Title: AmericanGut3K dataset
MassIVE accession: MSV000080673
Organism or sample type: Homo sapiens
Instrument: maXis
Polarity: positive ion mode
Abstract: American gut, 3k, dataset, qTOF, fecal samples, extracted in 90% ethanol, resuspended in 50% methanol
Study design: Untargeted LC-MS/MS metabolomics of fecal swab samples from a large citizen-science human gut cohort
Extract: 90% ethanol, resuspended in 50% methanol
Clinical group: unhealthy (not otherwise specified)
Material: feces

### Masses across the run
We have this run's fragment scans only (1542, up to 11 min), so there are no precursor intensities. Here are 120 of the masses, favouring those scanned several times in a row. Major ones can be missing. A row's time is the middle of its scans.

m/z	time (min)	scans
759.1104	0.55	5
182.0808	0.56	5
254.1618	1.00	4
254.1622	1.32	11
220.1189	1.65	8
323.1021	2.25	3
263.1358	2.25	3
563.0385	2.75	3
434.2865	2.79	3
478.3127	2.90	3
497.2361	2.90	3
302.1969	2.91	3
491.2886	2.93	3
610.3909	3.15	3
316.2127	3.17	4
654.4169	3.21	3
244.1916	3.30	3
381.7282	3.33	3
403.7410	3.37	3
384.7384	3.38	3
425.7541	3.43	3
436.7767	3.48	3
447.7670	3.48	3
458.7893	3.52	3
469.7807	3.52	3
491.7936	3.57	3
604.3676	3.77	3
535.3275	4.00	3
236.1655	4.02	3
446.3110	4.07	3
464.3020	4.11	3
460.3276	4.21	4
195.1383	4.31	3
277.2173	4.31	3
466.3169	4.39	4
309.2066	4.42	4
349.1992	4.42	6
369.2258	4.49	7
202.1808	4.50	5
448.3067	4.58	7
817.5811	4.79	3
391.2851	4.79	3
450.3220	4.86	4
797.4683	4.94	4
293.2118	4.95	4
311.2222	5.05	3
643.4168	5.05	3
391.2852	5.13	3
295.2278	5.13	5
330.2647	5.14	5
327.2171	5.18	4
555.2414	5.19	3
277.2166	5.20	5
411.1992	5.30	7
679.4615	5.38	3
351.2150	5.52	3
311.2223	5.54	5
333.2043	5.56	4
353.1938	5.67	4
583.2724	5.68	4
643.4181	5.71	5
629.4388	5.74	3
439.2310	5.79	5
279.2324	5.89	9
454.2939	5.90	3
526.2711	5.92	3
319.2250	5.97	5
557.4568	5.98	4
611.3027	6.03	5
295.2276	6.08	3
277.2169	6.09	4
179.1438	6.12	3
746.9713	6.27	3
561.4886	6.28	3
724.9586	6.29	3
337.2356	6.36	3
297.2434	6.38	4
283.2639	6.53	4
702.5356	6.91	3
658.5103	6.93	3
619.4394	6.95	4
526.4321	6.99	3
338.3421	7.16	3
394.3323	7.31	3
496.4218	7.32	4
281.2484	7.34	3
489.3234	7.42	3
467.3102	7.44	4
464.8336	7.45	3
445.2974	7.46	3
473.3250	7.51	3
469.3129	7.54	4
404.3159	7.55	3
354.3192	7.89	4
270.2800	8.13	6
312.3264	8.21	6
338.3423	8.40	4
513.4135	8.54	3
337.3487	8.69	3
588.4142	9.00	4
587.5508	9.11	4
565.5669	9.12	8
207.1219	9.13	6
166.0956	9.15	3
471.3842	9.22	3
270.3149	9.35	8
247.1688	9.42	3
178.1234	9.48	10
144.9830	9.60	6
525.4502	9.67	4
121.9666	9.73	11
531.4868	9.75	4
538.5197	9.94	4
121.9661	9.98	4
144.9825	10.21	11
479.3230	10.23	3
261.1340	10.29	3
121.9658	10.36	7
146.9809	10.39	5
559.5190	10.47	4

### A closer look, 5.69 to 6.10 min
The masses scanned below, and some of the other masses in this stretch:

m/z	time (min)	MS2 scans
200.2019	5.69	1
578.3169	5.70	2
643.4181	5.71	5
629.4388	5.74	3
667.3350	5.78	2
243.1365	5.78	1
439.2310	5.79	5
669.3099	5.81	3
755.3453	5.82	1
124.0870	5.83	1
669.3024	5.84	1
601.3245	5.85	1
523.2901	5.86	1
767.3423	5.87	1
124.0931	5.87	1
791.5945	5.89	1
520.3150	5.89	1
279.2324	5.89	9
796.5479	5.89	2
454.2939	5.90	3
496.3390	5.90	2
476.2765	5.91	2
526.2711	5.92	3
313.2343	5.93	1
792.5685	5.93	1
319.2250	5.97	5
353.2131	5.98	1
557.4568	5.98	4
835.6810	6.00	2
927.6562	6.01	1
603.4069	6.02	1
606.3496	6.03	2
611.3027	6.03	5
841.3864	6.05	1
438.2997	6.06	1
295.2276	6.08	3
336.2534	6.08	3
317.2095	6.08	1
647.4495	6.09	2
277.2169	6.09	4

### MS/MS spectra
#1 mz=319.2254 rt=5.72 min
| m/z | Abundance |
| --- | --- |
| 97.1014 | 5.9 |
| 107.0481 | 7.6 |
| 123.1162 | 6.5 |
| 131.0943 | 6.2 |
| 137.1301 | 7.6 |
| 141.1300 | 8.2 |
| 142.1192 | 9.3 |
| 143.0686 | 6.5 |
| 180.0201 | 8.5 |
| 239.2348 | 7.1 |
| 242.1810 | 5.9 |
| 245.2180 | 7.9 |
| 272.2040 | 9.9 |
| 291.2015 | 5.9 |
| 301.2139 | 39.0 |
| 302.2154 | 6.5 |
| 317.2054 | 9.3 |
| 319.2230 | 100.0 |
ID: Precursor loses H2O to 301.2139. Small ions: 97.1014 C7H13+. Formula: undetermined. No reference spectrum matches.

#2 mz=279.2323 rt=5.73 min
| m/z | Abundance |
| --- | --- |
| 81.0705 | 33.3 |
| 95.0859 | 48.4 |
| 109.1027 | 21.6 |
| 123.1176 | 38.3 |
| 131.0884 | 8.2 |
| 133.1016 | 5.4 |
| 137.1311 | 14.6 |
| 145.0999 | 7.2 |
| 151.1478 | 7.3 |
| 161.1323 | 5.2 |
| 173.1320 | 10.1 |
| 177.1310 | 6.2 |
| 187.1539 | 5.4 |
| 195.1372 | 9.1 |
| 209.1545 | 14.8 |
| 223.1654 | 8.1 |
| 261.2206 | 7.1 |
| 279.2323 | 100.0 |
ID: Probably FA 18:3, C18H30O2, as [M+H]+. Estimated probability 0.81.
Peak formulas, by exact mass: 279.2323: C18H31O2+ (precursor); 261.2206: C18H29O+ (loss of H2O); 209.1545: C13H21O2+ (loss of C5H10); 195.1372: C12H19O2+ (loss of C6H12); 161.1323: C12H17+; 151.1478: C11H19+; 133.1016: C10H13+; 123.1176: C9H15+; 95.0859: C7H11+; 81.0705: C6H9+

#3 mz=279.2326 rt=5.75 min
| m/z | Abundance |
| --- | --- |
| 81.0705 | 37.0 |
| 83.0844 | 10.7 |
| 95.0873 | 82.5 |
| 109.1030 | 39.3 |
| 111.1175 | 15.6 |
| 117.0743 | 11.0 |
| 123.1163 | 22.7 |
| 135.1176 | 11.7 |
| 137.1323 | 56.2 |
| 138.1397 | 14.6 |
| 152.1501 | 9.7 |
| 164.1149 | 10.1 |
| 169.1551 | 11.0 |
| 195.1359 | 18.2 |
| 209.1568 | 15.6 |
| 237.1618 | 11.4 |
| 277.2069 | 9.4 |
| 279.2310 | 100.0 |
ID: Ion formula C18H31O2+; adduct and structure open.

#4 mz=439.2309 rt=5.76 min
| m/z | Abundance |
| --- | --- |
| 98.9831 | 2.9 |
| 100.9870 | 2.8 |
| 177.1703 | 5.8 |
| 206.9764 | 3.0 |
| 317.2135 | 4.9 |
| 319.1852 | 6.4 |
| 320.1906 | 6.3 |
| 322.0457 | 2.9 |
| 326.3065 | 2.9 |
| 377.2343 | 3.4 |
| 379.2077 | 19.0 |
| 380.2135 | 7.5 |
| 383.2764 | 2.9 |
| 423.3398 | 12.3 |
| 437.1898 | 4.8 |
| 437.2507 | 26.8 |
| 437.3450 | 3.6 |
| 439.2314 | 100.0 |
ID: Tentative composition C21H36NaO8+. This scan alone may not settle the call.

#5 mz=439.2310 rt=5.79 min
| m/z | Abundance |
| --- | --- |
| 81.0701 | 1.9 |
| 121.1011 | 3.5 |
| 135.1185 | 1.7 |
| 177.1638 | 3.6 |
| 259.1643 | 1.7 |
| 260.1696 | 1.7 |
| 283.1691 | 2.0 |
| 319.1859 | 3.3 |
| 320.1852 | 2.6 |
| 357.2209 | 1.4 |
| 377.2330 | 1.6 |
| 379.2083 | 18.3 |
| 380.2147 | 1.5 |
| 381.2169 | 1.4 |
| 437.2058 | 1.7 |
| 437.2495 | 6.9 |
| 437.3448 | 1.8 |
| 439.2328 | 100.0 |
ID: Tentative composition C21H36NaO8+. Estimated probability 0.56.
Peak formulas, by exact mass: 439.2328: C21H36NaO8+ (precursor); 379.2083: C19H32NaO6+ (loss of C2H4O2); 283.1691: C19H23O2+; 177.1638: C13H21+; 121.1011: C9H13+; 81.0701: C6H9+

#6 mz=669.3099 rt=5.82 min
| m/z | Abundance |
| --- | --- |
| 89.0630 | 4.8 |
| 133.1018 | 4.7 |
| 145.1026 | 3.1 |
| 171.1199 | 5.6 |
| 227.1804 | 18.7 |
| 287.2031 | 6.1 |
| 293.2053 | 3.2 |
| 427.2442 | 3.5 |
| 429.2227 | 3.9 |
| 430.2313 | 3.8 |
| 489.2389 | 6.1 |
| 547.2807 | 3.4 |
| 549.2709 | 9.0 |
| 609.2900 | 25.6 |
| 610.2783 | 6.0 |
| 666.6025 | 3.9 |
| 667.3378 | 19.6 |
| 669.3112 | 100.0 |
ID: Tentative composition C31H50NaO14+. Estimated probability 0.56.
Peak formulas, by exact mass: 669.3112: C31H50NaO14+ (precursor); 609.2900: C29H46NaO12+ (loss of C2H4O2); 430.2313: C23H35NaO6+•; 429.2227: C23H34NaO6+; 427.2442: C24H36NaO5+; 227.1804: C17H23+; 133.1018: C10H13+

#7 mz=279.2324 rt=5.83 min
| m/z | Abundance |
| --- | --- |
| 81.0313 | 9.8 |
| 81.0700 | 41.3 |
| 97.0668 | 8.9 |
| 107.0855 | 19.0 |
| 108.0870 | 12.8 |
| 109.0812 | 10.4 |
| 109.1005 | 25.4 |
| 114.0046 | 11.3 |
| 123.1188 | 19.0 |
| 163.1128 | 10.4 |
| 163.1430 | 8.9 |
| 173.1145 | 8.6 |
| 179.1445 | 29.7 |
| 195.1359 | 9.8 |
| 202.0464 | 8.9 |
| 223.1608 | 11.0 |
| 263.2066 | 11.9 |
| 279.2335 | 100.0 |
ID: Ion formula C18H31O2+; adduct and structure open.

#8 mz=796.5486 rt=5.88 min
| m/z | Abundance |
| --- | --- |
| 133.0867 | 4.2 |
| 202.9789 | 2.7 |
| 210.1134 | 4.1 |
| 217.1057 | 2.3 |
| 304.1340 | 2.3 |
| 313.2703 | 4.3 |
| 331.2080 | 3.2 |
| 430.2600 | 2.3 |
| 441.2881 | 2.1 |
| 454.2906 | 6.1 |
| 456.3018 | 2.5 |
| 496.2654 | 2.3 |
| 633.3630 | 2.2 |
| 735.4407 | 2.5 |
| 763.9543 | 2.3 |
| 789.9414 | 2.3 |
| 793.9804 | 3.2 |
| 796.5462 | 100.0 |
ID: Tentative composition C42H80NNaO9P+. Another ion of the same compound would help confirm this.

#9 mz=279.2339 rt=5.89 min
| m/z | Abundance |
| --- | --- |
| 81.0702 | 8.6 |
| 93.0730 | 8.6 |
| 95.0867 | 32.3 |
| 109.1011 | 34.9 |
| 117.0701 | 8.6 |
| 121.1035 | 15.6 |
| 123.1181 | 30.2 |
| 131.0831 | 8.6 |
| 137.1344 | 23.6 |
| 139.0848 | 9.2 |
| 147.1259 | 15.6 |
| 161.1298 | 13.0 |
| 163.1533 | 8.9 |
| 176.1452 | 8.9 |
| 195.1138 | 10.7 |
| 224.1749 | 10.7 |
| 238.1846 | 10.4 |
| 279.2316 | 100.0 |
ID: Ion formula C18H31O2+; adduct and structure open. This scan alone may not settle the call.

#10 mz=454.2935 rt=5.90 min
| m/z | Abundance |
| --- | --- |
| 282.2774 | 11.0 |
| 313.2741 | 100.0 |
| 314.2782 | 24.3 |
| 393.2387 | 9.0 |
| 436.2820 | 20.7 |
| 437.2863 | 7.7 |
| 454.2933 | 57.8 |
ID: lysophosphatidylethanolamine; LPE 16:0; C21H44NO7P; [M+H]+.
Peak formulas, by exact mass: 454.2933: C21H45NO7P+ (precursor); 436.2820: C21H43NO6P+ (loss of H2O); 393.2387: C19H38O6P+ (loss of C2H7NO); 313.2741: C19H37O3+

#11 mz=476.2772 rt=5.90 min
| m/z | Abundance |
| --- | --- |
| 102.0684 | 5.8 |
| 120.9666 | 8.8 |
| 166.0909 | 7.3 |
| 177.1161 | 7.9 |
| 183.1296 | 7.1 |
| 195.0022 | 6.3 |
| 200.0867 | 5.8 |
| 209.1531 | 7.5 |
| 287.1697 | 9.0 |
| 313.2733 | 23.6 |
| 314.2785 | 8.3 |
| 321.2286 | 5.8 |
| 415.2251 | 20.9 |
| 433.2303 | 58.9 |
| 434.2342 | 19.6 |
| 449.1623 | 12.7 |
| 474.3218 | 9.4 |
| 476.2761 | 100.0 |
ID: Comes out with scan 10, and together they fit one molecule, C21H44NO7P, as [M+H]+ there and [M+Na]+ here. The ion is then C21H44NNaO7P+.

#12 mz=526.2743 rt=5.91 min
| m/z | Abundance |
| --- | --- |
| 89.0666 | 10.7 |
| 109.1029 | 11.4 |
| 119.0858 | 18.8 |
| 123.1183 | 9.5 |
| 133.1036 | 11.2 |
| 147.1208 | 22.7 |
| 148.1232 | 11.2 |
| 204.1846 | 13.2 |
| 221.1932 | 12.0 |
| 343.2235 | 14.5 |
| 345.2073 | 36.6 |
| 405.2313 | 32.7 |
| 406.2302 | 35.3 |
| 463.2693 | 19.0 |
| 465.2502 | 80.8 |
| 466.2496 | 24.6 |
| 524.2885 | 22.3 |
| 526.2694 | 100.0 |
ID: Small ions: 119.0858 C9H11+. Formula: undetermined. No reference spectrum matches.

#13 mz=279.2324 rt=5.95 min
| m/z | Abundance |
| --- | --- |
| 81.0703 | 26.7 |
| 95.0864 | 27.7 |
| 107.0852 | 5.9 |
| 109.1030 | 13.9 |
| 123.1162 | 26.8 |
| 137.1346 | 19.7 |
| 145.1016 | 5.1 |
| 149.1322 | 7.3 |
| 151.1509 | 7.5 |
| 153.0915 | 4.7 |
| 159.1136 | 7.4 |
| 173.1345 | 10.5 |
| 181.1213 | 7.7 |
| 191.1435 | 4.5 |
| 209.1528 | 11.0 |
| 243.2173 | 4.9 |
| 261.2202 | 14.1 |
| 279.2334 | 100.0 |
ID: Ion formula C18H31O2+; adduct and structure open. Estimated probability 1.00.
Peak formulas, by exact mass: 279.2334: C18H31O2+ (precursor); 261.2202: C18H29O+ (loss of H2O); 209.1528: C13H21O2+ (loss of C5H10); 191.1435: C13H19O+ (loss of C5H12O); 153.0915: C9H13O2+; 149.1322: C11H17+; 145.1016: C11H13+; 123.1162: C9H15+; 107.0852: C8H11+; 95.0864: C7H11+; 81.0703: C6H9+

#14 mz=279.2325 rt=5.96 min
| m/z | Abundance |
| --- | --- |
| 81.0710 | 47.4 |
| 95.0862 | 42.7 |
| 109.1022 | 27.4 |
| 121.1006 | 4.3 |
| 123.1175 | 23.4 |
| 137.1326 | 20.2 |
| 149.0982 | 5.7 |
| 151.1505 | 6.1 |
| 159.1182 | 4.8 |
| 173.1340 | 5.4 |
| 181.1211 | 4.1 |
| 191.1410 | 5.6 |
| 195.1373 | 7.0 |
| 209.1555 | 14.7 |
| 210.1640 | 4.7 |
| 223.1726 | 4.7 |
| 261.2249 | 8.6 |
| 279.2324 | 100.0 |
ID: Probably FA 18:3, C18H30O2, as [M+H]+. Estimated probability 0.82.
Peak formulas, by exact mass: 279.2324: C18H31O2+ (precursor); 195.1373: C12H19O2+ (loss of C6H12); 137.1326: C10H17+; 123.1175: C9H15+; 121.1006: C9H13+; 109.1022: C8H13+; 95.0862: C7H11+; 81.0710: C6H9+

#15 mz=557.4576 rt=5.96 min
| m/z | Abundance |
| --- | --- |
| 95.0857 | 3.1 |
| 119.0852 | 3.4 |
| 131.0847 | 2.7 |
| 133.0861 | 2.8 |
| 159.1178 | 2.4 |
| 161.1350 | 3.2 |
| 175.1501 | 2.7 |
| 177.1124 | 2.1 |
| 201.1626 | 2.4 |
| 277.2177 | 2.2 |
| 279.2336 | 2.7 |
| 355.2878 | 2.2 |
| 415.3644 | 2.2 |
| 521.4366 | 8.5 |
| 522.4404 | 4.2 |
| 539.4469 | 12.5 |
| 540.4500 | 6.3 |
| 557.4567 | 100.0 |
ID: Tentative composition C36H61O4+. This scan alone may not settle the call. Estimated probability 0.86.
Peak formulas, by exact mass: 557.4567: C36H61O4+ (precursor); 539.4469: C36H59O3+ (loss of H2O); 521.4366: C36H57O2+ (loss of 2 H2O); 279.2336: C18H31O2+; 277.2177: C18H29O2+; 159.1178: C12H15+; 119.0852: C9H11+; 95.0857: C7H11+

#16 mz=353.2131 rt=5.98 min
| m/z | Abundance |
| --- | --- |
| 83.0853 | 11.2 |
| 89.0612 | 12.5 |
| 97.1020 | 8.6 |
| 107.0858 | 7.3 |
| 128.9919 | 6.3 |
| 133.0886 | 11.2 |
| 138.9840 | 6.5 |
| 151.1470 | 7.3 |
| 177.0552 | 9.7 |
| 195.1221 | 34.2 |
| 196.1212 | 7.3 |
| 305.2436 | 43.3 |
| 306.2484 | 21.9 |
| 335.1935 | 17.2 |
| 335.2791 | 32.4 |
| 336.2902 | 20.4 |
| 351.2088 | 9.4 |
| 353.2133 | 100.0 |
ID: Small ions: 107.0858 C8H11+, 97.1020 C7H13+, 83.0853 C6H11+. Formula: undetermined. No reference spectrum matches.

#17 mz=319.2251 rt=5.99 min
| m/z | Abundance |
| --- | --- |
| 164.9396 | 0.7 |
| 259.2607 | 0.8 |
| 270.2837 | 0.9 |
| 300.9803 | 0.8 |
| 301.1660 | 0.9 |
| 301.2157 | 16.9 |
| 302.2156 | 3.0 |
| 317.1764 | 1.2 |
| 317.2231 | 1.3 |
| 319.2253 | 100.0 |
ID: Tentative composition C20H31O3+. This scan alone may not settle the call. Estimated probability 0.87.
Peak formulas, by exact mass: 319.2253: C20H31O3+ (precursor); 301.2157: C20H29O2+ (loss of H2O)

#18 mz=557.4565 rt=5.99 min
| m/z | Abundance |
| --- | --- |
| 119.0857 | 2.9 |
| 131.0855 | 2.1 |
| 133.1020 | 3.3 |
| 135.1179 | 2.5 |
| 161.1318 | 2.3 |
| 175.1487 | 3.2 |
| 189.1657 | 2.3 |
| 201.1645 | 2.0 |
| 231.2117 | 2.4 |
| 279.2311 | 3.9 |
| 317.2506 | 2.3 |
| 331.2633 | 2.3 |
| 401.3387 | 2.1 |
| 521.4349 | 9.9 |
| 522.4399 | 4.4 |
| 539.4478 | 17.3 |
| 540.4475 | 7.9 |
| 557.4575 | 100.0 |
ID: Tentative composition C36H61O4+. Estimated probability 0.81.
Peak formulas, by exact mass: 557.4575: C36H61O4+ (precursor); 539.4478: C36H59O3+ (loss of H2O); 521.4349: C36H57O2+ (loss of 2 H2O); 331.2633: C22H35O2+; 279.2311: C18H31O2+; 231.2117: C17H27+; 201.1645: C15H21+; 175.1487: C13H19+; 161.1318: C12H17+; 135.1179: C10H15+; 133.1020: C10H13+; 131.0855: C10H11+; 119.0857: C9H11+

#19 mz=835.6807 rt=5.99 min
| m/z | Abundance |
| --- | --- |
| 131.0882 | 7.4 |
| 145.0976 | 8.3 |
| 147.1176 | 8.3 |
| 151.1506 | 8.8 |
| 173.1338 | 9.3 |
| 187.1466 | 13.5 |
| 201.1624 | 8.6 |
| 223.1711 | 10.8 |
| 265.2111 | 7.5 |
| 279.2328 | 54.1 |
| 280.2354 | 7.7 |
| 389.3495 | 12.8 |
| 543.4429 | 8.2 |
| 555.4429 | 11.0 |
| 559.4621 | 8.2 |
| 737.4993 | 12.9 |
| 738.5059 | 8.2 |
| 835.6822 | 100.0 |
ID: Small ions: 173.1338 C13H17+, 147.1176 C11H15+. Formula: undetermined. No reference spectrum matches.

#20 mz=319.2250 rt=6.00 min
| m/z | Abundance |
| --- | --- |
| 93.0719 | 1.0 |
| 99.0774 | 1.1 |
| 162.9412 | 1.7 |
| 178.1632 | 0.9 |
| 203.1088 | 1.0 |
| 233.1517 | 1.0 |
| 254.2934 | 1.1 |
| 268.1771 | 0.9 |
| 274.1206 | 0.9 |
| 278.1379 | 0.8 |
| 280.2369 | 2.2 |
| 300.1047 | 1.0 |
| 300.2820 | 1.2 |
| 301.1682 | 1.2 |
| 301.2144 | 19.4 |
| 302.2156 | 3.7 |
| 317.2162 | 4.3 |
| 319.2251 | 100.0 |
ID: Tentative composition C20H31O3+. This scan alone may not settle the call.

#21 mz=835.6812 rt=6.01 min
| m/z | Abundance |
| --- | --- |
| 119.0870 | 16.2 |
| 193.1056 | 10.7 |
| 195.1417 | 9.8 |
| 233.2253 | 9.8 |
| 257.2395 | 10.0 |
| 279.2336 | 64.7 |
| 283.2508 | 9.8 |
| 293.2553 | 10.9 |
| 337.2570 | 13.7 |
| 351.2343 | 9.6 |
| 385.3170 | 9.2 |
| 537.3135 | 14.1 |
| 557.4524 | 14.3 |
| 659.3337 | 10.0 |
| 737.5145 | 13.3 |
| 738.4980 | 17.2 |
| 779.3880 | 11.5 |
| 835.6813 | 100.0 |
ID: Tentative composition C54H91O6+.

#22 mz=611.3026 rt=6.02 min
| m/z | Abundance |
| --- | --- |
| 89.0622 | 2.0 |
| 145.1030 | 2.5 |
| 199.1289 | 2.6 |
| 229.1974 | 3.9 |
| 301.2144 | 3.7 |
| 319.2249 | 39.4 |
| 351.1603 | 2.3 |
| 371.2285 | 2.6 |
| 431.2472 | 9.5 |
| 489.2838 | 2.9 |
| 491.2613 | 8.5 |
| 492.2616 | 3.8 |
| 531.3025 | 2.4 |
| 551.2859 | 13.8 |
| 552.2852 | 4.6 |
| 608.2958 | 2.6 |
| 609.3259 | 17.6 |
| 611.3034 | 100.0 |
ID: Ion C29H48NaO12+, likely [M+Na]+ of C29H48O12; structure open. This scan alone may not settle the call. Estimated probability 0.79.
Peak formulas, by exact mass: 611.3034: C29H48NaO12+ (precursor); 491.2613: C25H40NaO8+; 431.2472: C18H39O11+; 371.2285: C16H35O9+; 319.2249: C18H32NaO3+; 301.2144: C18H30NaO2+

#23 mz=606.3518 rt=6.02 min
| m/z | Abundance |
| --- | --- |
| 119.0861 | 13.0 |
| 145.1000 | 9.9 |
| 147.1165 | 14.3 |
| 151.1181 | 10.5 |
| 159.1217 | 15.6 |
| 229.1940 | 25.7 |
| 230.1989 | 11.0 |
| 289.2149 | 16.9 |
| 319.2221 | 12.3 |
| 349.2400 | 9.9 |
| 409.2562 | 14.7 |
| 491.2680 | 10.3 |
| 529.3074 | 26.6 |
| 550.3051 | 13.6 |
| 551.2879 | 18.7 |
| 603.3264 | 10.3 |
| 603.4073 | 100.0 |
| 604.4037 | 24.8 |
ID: Elutes with scan 22, and together they fit one molecule, C29H48O12, as [M+Na]+ there and [M+NH4]+ here. The ion is then C29H52NO12+.

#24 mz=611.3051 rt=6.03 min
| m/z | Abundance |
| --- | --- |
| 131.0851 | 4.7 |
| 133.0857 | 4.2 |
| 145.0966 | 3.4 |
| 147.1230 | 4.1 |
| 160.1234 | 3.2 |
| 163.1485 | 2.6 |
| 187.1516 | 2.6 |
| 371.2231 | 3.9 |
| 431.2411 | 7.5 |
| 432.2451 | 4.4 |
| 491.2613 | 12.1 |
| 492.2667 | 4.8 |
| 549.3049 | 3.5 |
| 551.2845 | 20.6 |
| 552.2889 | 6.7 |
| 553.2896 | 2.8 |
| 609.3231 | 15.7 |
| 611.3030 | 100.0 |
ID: Tentative composition C29H48NaO12+. This scan alone may not settle the call. Estimated probability 0.79.
Peak formulas, by exact mass: 611.3030: C29H48NaO12+ (precursor); 551.2845: C27H44NaO10+ (loss of C2H4O2); 549.3049: C28H46NaO9+ (loss of CH2O3); 491.2613: C25H40NaO8+; 431.2411: C23H36NaO6+; 163.1485: C12H19+; 133.0857: C6H13O3+; 131.0851: C10H11+

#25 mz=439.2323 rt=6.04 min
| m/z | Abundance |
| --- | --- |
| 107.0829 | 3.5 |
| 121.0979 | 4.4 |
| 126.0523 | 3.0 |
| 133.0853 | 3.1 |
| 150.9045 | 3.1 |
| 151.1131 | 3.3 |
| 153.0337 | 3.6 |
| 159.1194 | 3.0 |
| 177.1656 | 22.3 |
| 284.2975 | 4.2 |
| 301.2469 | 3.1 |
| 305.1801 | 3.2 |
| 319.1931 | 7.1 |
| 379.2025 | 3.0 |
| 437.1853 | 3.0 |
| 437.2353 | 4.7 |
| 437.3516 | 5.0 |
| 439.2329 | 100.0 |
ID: Tentative composition C21H36NaO8+. This scan alone may not settle the call.

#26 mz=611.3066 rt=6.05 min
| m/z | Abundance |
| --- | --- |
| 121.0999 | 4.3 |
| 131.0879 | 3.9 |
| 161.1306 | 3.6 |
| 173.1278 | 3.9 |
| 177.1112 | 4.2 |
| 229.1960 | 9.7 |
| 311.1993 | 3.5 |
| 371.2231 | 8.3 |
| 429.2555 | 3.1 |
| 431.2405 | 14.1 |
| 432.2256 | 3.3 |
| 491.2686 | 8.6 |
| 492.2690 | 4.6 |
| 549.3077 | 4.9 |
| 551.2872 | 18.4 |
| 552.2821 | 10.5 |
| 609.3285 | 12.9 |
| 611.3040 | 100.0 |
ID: Tentative composition C29H48NaO12+. This scan alone may not settle the call.

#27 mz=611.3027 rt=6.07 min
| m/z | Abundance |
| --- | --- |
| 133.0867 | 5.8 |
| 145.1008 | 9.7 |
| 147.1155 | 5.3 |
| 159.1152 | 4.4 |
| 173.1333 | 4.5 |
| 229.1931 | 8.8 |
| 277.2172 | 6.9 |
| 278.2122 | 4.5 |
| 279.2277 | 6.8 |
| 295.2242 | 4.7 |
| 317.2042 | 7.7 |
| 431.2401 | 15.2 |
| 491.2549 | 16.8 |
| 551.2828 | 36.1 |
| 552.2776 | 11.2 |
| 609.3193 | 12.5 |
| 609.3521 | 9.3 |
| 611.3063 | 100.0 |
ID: Tentative composition C29H48NaO12+. This scan alone may not settle the call. Estimated probability 0.87.
Peak formulas, by exact mass: 611.3063: C29H48NaO12+ (precursor); 551.2828: C27H44NaO10+ (loss of C2H4O2); 431.2401: C23H36NaO6+; 295.2242: C16H32NaO3+; 277.2172: C18H29O2+; 173.1333: C13H17+; 145.1008: C11H13+; 133.0867: C6H13O3+

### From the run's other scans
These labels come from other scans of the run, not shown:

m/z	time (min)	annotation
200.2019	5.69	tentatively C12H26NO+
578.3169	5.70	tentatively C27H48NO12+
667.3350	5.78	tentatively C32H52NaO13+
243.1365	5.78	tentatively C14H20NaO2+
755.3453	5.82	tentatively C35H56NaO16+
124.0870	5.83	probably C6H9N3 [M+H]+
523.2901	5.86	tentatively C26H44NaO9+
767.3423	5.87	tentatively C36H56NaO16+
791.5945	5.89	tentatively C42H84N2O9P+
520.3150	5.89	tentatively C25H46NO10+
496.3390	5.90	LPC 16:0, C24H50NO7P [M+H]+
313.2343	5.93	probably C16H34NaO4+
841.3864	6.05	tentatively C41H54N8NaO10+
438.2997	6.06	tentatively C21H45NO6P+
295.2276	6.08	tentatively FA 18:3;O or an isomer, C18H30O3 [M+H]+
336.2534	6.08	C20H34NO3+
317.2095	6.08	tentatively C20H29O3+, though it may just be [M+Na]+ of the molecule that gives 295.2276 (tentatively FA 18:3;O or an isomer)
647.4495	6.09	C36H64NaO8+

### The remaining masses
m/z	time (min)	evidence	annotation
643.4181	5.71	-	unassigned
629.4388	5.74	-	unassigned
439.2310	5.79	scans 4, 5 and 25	tentatively C21H36NaO8+
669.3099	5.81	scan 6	tentatively C31H50NaO14+
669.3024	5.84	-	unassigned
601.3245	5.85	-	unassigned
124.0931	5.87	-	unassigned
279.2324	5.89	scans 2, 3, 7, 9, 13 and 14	likely FA 18:3, C18H30O2 [M+H]+
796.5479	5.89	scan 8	tentatively C42H80NNaO9P+
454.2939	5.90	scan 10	LPE 16:0, C21H44NO7P [M+H]+
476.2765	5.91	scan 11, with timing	probably [M+Na]+ of the molecule that gives 454.2939 (LPE 16:0)
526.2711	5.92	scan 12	unassigned
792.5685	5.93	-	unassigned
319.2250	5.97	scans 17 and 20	tentatively C20H31O3+
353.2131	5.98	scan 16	unassigned
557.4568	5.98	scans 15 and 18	tentatively C36H61O4+
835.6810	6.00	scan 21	tentatively C54H91O6+
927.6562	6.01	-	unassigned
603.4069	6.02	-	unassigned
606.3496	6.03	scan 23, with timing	probably [M+NH4]+ of the molecule that gives 611.3027 (C29H48O12)
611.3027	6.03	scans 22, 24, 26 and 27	probably C29H48O12 [M+Na]+
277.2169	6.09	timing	probably [M+H-H2O]+ of the molecule that gives 295.2276 (tentatively FA 18:3;O or an isomer)

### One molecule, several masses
- At 5.90 min, 2 masses probably come from one molecule, LPE 16:0 (C21H44NO7P): 454.2939 [M+H]+ and 476.2765 [M+Na]+.
- At 6.03 min, 2 masses probably come from one molecule, C29H48O12: 611.3027 [M+Na]+ and 606.3496 [M+NH4]+.
- At 6.08 min, 2 masses probably come from one molecule, tentatively FA 18:3;O or an isomer (C18H30O3): 295.2276 [M+H]+ and 277.2169 [M+H-H2O]+.